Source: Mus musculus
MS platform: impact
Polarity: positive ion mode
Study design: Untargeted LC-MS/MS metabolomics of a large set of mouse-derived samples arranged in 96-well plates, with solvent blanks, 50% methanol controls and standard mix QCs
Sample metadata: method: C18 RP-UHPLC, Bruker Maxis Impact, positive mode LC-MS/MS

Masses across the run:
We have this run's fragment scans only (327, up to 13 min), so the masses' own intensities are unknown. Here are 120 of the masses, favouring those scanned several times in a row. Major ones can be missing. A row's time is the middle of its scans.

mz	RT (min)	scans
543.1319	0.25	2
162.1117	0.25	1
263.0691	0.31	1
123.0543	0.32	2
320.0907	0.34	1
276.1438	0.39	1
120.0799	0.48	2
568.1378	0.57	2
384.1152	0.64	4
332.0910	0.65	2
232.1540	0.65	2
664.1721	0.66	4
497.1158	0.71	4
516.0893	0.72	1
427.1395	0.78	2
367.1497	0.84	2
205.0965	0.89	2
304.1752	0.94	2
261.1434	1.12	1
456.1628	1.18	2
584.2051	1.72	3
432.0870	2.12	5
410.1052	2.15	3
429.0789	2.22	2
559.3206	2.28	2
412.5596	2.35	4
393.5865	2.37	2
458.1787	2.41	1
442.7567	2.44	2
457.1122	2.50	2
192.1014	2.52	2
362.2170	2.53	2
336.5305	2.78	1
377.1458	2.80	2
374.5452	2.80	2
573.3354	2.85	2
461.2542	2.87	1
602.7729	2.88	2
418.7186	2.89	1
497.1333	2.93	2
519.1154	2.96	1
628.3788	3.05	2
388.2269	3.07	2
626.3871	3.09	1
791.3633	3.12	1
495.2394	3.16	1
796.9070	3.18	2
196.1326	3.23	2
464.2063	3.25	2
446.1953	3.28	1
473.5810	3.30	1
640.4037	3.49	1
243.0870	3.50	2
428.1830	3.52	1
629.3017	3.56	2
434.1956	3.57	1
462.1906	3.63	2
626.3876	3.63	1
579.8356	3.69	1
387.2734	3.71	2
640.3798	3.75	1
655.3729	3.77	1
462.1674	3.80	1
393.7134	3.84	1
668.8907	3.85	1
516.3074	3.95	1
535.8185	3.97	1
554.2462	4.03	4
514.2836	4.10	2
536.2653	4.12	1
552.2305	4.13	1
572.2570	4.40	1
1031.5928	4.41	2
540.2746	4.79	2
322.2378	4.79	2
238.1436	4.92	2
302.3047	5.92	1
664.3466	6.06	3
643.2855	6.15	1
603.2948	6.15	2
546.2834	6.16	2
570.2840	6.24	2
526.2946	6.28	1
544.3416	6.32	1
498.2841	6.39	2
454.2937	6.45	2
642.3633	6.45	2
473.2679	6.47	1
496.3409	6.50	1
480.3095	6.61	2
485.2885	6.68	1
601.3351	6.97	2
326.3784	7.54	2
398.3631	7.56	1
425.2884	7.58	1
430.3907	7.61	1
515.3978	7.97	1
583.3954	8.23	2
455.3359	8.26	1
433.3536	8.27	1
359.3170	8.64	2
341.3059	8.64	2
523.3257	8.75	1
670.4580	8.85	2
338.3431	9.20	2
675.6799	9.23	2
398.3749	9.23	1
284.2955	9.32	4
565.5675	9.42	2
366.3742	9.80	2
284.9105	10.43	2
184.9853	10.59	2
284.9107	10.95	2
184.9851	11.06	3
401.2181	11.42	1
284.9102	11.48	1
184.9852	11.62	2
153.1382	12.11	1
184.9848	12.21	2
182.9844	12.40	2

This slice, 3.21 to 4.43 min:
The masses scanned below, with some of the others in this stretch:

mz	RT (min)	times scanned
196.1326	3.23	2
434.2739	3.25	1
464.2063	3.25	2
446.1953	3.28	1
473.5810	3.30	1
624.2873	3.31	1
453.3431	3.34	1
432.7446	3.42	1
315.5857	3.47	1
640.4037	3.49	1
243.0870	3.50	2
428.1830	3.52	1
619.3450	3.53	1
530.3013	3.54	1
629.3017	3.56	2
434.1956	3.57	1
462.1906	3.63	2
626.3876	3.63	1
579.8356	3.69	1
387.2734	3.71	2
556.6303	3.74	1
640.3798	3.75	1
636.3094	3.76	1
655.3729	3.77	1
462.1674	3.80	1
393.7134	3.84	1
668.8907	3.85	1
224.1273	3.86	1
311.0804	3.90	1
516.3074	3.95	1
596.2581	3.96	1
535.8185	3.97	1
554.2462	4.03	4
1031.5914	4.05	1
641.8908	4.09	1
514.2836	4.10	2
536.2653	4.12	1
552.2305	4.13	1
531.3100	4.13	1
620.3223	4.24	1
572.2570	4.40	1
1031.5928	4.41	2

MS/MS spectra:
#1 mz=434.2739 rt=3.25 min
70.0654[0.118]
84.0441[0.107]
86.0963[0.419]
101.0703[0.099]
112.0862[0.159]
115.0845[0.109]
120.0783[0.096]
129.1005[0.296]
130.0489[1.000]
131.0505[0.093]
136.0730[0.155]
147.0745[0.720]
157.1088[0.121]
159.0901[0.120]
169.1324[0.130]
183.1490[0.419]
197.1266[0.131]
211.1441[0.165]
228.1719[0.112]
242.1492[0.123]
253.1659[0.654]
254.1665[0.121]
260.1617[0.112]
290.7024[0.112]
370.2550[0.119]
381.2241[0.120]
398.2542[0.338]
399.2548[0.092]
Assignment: Neutral losses: CH2O2 + H2O to 370.2550. Low-mass fragments fit 147.0745 C5H11N2O3+, 101.0703 C4H9N2O+, 86.0963 C5H12N+, 84.0441 C4H6NO+, 70.0654 C4H8N+. Commonly read as 86.0963 (leucine or isoleucine immonium), though other structures fit.

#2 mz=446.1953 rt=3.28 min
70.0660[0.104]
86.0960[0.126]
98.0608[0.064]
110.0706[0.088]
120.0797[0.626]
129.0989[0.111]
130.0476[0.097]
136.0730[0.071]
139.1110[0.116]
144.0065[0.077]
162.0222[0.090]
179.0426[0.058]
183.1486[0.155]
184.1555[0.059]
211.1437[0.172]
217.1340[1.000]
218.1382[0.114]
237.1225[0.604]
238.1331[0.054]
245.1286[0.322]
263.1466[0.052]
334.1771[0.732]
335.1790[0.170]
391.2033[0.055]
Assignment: Tentatively 4-hydroxynonenal glutathione, CCCCCC(O)C(CC=O)SCC(NC(=O)CCC(N)C(=O)O)C(=O)NCC(=O)O or a related isomer (C19H33N3O8S, [M+H-H2O]+). Another ion of the same compound would help confirm this. Confidence 0.54.
Peak assignments: m/z 238.1331 C15H16N3+ | m/z 237.1225 C12H17N2O3+ | m/z 211.1437 C11H19N2O2+ | m/z 183.1486 C10H19N2O+ | m/z 162.0222 C5H8NO3S+ | m/z 139.1110 C9H15O+ | m/z 120.0797 C8H10N+ | m/z 110.0706 C5H8N3+ | m/z 98.0608 C5H8NO+ | m/z 86.0960 C5H12N+ | m/z 70.0660 C4H8N+

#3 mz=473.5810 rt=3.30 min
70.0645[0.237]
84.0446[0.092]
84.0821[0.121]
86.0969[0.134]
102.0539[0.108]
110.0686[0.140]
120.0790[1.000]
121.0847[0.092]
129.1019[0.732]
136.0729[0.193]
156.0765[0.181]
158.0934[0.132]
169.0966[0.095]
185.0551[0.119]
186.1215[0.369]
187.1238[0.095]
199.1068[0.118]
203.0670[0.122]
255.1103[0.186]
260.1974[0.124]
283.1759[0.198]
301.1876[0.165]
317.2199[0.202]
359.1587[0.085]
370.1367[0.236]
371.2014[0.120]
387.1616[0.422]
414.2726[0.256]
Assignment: Low-mass fragments fit 102.0539 C4H8NO2+, 86.0969 C5H12N+, 84.0446 C4H6NO+, 70.0645 C4H8N+. Commonly read as 70.0645 (proline immonium), though other structures fit.

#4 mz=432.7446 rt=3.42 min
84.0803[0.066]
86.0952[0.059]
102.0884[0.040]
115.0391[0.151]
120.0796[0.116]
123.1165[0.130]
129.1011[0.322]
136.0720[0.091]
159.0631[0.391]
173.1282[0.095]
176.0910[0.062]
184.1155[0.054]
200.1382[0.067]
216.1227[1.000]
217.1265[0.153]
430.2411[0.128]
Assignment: Low-mass fragments fit 123.1165 C9H15+, 86.0952 C5H12N+, 84.0803 C5H10N+.

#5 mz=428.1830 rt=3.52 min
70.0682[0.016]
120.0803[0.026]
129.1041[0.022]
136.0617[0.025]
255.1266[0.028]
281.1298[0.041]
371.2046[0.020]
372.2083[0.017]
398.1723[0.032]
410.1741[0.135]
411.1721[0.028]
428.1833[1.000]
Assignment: Tentative formulas, best first: C19H30N3O6S+ 0.08. Neutral losses: CH2O to 398.1723. Low-mass fragments fit 120.0803 C8H10N+. Commonly read as 120.0803 (phenylalanine immonium), though other structures fit.

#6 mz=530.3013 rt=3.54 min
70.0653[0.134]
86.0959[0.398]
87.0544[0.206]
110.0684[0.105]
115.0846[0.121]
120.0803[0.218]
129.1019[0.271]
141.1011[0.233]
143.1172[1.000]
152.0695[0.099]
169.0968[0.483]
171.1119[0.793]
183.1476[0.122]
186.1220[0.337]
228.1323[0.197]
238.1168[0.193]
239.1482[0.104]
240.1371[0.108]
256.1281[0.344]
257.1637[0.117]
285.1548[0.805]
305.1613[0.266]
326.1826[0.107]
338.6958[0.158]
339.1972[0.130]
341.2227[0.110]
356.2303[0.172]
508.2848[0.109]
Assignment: Ion formula probably C27H40N5O6+. This scan alone may not settle the call. Confidence 0.57.
Possible structures for C27H39N5O6 [M+H]+ (probability): CCC(C)C(NC(=O)C1CCCN1C(=O)C(Cc1ccccc1)NC(=O)C1CCCN1C(=O)CN)C(=O)O (13%) | CC(C)CC(NC(=O)C1CCCN1C(=O)C(Cc1ccccc1)NC(=O)C1CCCN1C(=O)CN)C(=O)O (5%) | other (82%)
Peak assignments: m/z 285.1548 C12H21N4O4+ | m/z 257.1637 C16H21N2O+ | m/z 256.1281 C11H18N3O4+ | m/z 240.1371 C16H18NO+ | m/z 238.1168 C11H16N3O3+ | m/z 228.1323 C10H18N3O3+ | m/z 186.1220 C8H16N3O2+ | m/z 183.1476 C10H19N2O+ | m/z 171.1119 C8H15N2O2+ | m/z 169.0968 C8H13N2O2+ | m/z 152.0695 C8H10NO2+ | m/z 143.1172 C7H15N2O+ | m/z 141.1011 C7H13N2O+ | m/z 129.1019 C6H13N2O+ | m/z 120.0803 C8H10N+ | m/z 87.0544 C3H7N2O+ | m/z 86.0959 C5H12N+ | m/z 70.0653 C4H8N+

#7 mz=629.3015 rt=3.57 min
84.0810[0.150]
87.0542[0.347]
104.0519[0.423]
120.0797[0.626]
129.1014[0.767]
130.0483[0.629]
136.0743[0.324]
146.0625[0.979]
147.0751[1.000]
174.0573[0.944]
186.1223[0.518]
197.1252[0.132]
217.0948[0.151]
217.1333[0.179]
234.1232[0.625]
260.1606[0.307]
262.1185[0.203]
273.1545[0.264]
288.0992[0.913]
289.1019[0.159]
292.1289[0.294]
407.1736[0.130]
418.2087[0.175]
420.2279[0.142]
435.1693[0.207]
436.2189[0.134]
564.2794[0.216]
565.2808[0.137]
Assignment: Neutral losses: CH2O2 + H2O to 565.2808. Low-mass fragments fit 147.0751 C5H11N2O3+, 87.0542 C3H7N2O+, 84.0810 C5H10N+. Commonly read as 84.0810 (lysine or pipecolate immonium), though other structures fit.

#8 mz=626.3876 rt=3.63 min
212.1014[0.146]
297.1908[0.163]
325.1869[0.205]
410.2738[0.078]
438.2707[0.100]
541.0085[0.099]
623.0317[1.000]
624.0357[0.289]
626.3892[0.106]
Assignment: Ion formula probably C29H52N7O8+. Much of the strong signal is not assigned to this ion.

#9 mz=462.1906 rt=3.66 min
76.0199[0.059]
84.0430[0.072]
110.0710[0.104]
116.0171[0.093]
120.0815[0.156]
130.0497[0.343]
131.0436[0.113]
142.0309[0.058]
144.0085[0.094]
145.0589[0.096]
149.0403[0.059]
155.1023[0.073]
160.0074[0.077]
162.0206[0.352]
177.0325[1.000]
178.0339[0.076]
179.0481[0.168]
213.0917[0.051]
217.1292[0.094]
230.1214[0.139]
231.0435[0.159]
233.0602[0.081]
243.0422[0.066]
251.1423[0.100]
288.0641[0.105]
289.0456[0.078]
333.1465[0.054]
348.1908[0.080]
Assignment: C19H32N3O8S+; most likely C19H31N3O8S as [M+H]+. No structure assigned. Confidence 0.85.
Possible structures for C19H31N3O8S [M+H]+ (probability): CCCCCC1OC(=O)CC1SCC(NC(=O)CCC(N)C(=O)O)C(=O)NCC(=O)O (in silico) (15%) | other (85%)
Peak assignments: m/z 333.1465 C14H25N2O5S+ | m/z 289.0456 C10H13N2O6S+ | m/z 288.0641 C10H14N3O5S+ | m/z 230.1214 C11H20NO2S+ | m/z 162.0206 C5H8NO3S+ | m/z 149.0403 C9H9S+ | m/z 145.0589 C5H9N2O3+ | m/z 142.0309 C6H8NOS+ | m/z 131.0436 C4H7N2O3+ | m/z 130.0497 C5H8NO3+ | m/z 120.0815 C8H10N+ | m/z 116.0171 C4H6NOS+ | m/z 110.0710 C5H8N3+ | m/z 84.0430 C4H6NO+ | m/z 76.0199 C2H6NS+

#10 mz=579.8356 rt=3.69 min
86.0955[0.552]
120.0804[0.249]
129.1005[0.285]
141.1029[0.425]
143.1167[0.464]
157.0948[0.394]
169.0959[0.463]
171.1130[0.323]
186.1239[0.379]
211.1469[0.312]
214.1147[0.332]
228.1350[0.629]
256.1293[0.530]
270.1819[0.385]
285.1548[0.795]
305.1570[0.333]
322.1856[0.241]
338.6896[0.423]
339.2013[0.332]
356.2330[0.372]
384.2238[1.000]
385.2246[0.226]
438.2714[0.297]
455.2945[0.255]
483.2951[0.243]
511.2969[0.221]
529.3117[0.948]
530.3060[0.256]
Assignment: Low-mass fragments fit 141.1029 C7H13N2O+, 120.0804 C8H10N+, 86.0955 C5H12N+. Commonly read as 120.0804 (phenylalanine immonium), 86.0955 (leucine or isoleucine immonium), though other structures fit.

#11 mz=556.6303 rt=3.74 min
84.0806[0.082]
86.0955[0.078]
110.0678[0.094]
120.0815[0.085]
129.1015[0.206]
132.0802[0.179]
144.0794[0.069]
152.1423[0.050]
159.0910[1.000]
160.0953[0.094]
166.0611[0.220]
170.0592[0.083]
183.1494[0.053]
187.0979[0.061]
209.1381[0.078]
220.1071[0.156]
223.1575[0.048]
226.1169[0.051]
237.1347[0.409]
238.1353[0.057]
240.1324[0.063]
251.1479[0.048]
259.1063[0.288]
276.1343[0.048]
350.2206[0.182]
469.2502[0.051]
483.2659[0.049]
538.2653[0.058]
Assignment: Low-mass fragments fit 132.0802 C9H10N+, 86.0955 C5H12N+, 84.0806 C5H10N+.

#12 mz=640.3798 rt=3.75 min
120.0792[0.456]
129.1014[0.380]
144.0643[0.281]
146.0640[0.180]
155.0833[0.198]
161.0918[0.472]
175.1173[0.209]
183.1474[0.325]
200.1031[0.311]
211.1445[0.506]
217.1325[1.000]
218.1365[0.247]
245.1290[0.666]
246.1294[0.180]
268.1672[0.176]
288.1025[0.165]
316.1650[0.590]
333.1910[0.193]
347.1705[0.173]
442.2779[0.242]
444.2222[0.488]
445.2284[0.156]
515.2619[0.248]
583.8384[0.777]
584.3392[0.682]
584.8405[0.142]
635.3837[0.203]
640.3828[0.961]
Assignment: Not annotated.

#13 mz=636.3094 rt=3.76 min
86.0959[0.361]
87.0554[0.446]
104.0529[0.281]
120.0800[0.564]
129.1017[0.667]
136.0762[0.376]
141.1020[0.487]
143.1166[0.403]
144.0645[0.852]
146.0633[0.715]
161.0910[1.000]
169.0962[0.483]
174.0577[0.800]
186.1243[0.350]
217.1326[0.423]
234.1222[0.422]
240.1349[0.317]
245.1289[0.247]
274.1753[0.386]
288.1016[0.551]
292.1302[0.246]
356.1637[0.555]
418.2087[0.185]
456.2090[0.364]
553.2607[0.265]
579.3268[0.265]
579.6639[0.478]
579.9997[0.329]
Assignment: Low-mass fragments fit 136.0762 C8H10NO+, 87.0554 C3H7N2O+, 86.0959 C5H12N+. Commonly read as 136.0762 (tyrosine immonium), 86.0959 (leucine or isoleucine immonium), though other structures fit.

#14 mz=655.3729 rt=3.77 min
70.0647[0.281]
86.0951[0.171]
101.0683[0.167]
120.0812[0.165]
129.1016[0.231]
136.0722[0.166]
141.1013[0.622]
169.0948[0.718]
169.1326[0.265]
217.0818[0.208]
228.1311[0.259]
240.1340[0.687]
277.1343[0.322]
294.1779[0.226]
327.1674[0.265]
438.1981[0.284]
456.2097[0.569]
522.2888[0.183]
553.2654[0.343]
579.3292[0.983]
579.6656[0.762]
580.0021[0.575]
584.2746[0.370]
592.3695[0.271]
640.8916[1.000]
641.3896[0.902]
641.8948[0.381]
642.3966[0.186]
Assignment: Low-mass fragments fit 120.0812 C8H10N+, 86.0951 C5H12N+, 70.0647 C4H8N+. Commonly read as 120.0812 (phenylalanine immonium), 86.0951 (leucine or isoleucine immonium), 70.0647 (proline immonium), though other structures fit.

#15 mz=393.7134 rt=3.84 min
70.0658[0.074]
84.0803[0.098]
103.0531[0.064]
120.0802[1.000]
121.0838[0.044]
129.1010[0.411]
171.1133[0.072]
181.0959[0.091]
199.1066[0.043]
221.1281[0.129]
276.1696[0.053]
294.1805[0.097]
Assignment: Low-mass fragments fit 120.0802 C8H10N+, 84.0803 C5H10N+, 70.0658 C4H8N+. Commonly read as 120.0802 (phenylalanine immonium), though other structures fit.

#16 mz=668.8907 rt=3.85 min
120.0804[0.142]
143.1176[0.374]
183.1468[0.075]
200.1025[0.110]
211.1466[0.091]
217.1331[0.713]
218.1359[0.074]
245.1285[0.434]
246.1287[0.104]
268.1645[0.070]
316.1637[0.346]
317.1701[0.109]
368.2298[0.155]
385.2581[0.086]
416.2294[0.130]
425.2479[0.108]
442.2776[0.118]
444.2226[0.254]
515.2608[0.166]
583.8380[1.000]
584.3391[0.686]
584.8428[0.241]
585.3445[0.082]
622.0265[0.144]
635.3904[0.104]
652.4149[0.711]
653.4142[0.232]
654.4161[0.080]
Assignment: Low-mass fragments fit 120.0804 C8H10N+.

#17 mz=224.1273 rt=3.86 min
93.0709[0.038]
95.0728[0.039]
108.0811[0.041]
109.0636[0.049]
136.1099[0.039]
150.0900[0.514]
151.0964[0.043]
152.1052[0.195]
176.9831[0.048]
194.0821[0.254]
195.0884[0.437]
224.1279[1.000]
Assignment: Ion formula probably C12H18NO3+. Confidence 0.81.
Peak assignments: m/z 224.1279 C12H18NO3+ precursor | m/z 152.1052 C9H14NO+ | m/z 150.0900 C9H12NO+ | m/z 109.0636 C7H9O+ | m/z 108.0811 C7H10N+

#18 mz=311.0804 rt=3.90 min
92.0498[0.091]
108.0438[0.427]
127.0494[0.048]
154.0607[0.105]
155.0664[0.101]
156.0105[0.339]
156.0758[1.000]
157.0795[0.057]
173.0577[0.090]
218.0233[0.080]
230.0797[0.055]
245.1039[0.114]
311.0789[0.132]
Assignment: Likely Sulfadimethoxine, COc1cc(NS(=O)(=O)c2ccc(N)cc2)nc(OC)n1 (C12H14N4O4S, [M+H]+). Confidence 0.79.
Possible structures for C12H14N4O4S [M+H]+ (probability): Sulfadimethoxine, COc1cc(NS(=O)(=O)c2ccc(N)cc2)nc(OC)n1 (79%) | sulphamoprine, COc1cc(OC)nc(NS(=O)(=O)c2ccc(N)cc2)n1 (9%) | Sulfadoxine, COc1ncnc(NS(=O)(=O)c2ccc(N)cc2)c1OC (5%) | other (7%)
Peak assignments: m/z 311.0789 C12H15N4O4S+ precursor | m/z 245.1039 C12H13N4O2+ | m/z 218.0233 C6H8N3O4S+ from *S(=O)(=O)Nc1cc(OC)nc(OC)n1 | m/z 156.0758 C6H10N3O2+ from *Nc1cc(OC)nc(OC)n1 | m/z 156.0105 C6H6NO2S+ from *S(=O)(=O)c1ccc(N)cc1 | m/z 154.0607 C6H8N3O2+ from *Nc1cc(OC)nc(OC)n1 | m/z 127.0494 C5H7N2O2+ | m/z 108.0438 C6H6NO+ | m/z 92.0498 C6H6N+ from *c1ccc(N)cc1

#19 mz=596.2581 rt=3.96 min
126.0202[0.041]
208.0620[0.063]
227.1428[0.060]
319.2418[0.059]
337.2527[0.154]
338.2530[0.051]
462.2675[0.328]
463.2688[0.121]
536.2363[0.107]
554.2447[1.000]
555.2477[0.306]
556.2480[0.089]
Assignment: C26H46NO10S2+; most likely C26H45NO10S2 as [M+H]+. No structure assigned. Confidence 0.89.
Possible structures for C26H45NO10S2 [M+H]+ (probability): 3-Sulfocholyltaurine, CC(CCC(=O)NCCS(=O)(=O)O)C1CCC2C3C(O)CC4CC(OS(=O)(=O)O)CCC4(C)C3CC(O)C12C (45%) | CC(CCC(=O)NCCS(=O)(=O)O)C1CCC2C3C(OS(=O)(=O)O)CC4CC(O)CCC4(C)C3CC(O)C12C (7%) | other (48%)
Peak assignments: m/z 554.2447 C24H44NO9S2+ | m/z 536.2363 C24H42NO8S2+ | m/z 338.2530 C16H36NO6+ | m/z 227.1428 C16H19O+ | m/z 208.0620 C7H14NO4S+ | m/z 126.0202 C2H8NO3S+

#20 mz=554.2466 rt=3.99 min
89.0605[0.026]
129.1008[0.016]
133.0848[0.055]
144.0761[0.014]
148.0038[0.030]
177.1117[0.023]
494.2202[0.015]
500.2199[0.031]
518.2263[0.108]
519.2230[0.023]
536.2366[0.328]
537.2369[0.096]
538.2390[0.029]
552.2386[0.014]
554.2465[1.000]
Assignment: Neutral losses: H2O to 536.2366, 2 H2O to 518.2263. Low-mass fragments fit 89.0605 C4H9O2+.

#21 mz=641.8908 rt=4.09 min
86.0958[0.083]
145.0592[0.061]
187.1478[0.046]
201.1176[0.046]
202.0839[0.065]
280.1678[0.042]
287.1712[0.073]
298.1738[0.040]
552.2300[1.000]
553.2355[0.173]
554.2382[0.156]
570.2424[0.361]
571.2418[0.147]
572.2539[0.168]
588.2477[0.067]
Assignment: Low-mass fragments fit 145.0592 C5H9N2O3+, 86.0958 C5H12N+.

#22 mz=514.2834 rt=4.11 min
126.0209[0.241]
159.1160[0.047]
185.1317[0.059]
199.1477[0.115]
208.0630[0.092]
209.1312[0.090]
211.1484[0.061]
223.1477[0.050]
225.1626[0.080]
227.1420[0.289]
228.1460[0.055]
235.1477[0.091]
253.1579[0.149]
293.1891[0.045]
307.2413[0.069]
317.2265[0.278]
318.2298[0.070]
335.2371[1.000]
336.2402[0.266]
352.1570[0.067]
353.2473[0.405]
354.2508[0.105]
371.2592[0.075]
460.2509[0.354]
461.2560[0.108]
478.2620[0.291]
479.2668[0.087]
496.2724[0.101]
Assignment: Likely 7-oxo-taurodeoxycholate, CC(CCC(=O)NCCS(=O)(=O)O)C1CCC2C3C(=O)CC4CC(O)CCC4(C)C3CC(O)C12C (C26H43NO7S, [M+H]+). Confidence 0.70.
Possible structures for C26H43NO7S [M+H]+ (probability): 7-oxo-taurodeoxycholate, CC(CCC(=O)NCCS(=O)(=O)O)C1CCC2C3C(=O)CC4CC(O)CCC4(C)C3CC(O)C12C (70%) | other (30%)
Peak assignments: m/z 496.2724 C26H42NO6S+ | m/z 478.2620 C26H40NO5S+ | m/z 460.2509 C26H38NO4S+ | m/z 352.1570 C18H26NO4S+ | m/z 253.1579 C18H21O+ | m/z 235.1477 C18H19+ | m/z 227.1420 C16H19O+ | m/z 225.1626 C17H21+ | m/z 223.1477 C17H19+ | m/z 211.1484 C16H19+ | m/z 209.1312 C16H17+ | m/z 208.0630 C7H14NO4S+ from *C(C)CCC(=O)NCCS(=O)(=O)O | m/z 199.1477 C15H19+ | m/z 185.1317 C14H17+ | m/z 159.1160 C12H15+ | m/z 126.0209 C2H8NO3S+

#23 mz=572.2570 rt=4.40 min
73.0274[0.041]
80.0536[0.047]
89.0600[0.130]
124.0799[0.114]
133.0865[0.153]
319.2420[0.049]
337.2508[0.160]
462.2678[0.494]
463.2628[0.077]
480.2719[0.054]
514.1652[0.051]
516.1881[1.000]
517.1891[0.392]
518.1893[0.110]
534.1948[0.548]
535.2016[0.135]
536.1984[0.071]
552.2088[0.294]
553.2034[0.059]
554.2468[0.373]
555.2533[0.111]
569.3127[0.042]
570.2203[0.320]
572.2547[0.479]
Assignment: Neutral losses: H2O to 554.2468. Low-mass fragments fit 89.0600 C4H9O2+.

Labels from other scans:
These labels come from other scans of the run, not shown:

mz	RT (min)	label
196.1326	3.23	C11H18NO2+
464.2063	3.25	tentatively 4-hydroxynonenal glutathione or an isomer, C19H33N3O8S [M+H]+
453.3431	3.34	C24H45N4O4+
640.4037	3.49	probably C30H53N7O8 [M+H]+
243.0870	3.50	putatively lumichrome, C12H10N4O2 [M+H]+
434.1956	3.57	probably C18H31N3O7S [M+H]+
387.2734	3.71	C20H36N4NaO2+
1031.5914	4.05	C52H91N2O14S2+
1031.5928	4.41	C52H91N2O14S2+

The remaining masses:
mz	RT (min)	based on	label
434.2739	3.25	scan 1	unknown
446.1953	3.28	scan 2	tentatively 4-hydroxynonenal glutathione or an isomer, C19H33N3O8S [M+H-H2O]+
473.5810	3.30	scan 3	unknown
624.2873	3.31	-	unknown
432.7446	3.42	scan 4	unknown
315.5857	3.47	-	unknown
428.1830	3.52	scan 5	unknown
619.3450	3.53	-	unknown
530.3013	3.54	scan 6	tentatively C27H40N5O6+
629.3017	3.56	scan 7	unknown
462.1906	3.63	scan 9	probably C19H31N3O8S [M+H]+
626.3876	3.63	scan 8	tentatively C29H52N7O8+ (the spectrum may be mixed)
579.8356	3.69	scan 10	unknown
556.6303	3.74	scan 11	unknown
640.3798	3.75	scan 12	unknown
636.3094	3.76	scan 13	unknown
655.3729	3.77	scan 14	unknown
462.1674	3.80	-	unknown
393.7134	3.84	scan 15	unknown
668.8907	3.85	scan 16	unknown
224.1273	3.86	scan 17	tentatively C12H18NO3+
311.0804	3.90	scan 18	likely Sulfadimethoxine, C12H14N4O4S [M+H]+, often an added standard
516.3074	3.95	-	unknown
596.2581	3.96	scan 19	probably C26H45NO10S2 [M+H]+
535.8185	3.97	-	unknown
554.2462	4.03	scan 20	unknown
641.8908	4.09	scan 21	unknown
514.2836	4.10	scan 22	likely 7-oxo-taurodeoxycholate, C26H43NO7S [M+H]+
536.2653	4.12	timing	probably [M+Na]+ of the molecule that gives 514.2836 (likely 7-oxo-taurodeoxycholate)
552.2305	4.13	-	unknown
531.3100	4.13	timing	probably [M+NH4]+ of the molecule that gives 514.2836 (likely 7-oxo-taurodeoxycholate)
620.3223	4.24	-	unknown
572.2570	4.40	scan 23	unknown

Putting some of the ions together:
- At 4.10 min, 3 masses probably come from one molecule, likely 7-oxo-taurodeoxycholate (C26H43NO7S): 514.2836 [M+H]+, 536.2653 [M+Na]+ and 531.3100 [M+NH4]+.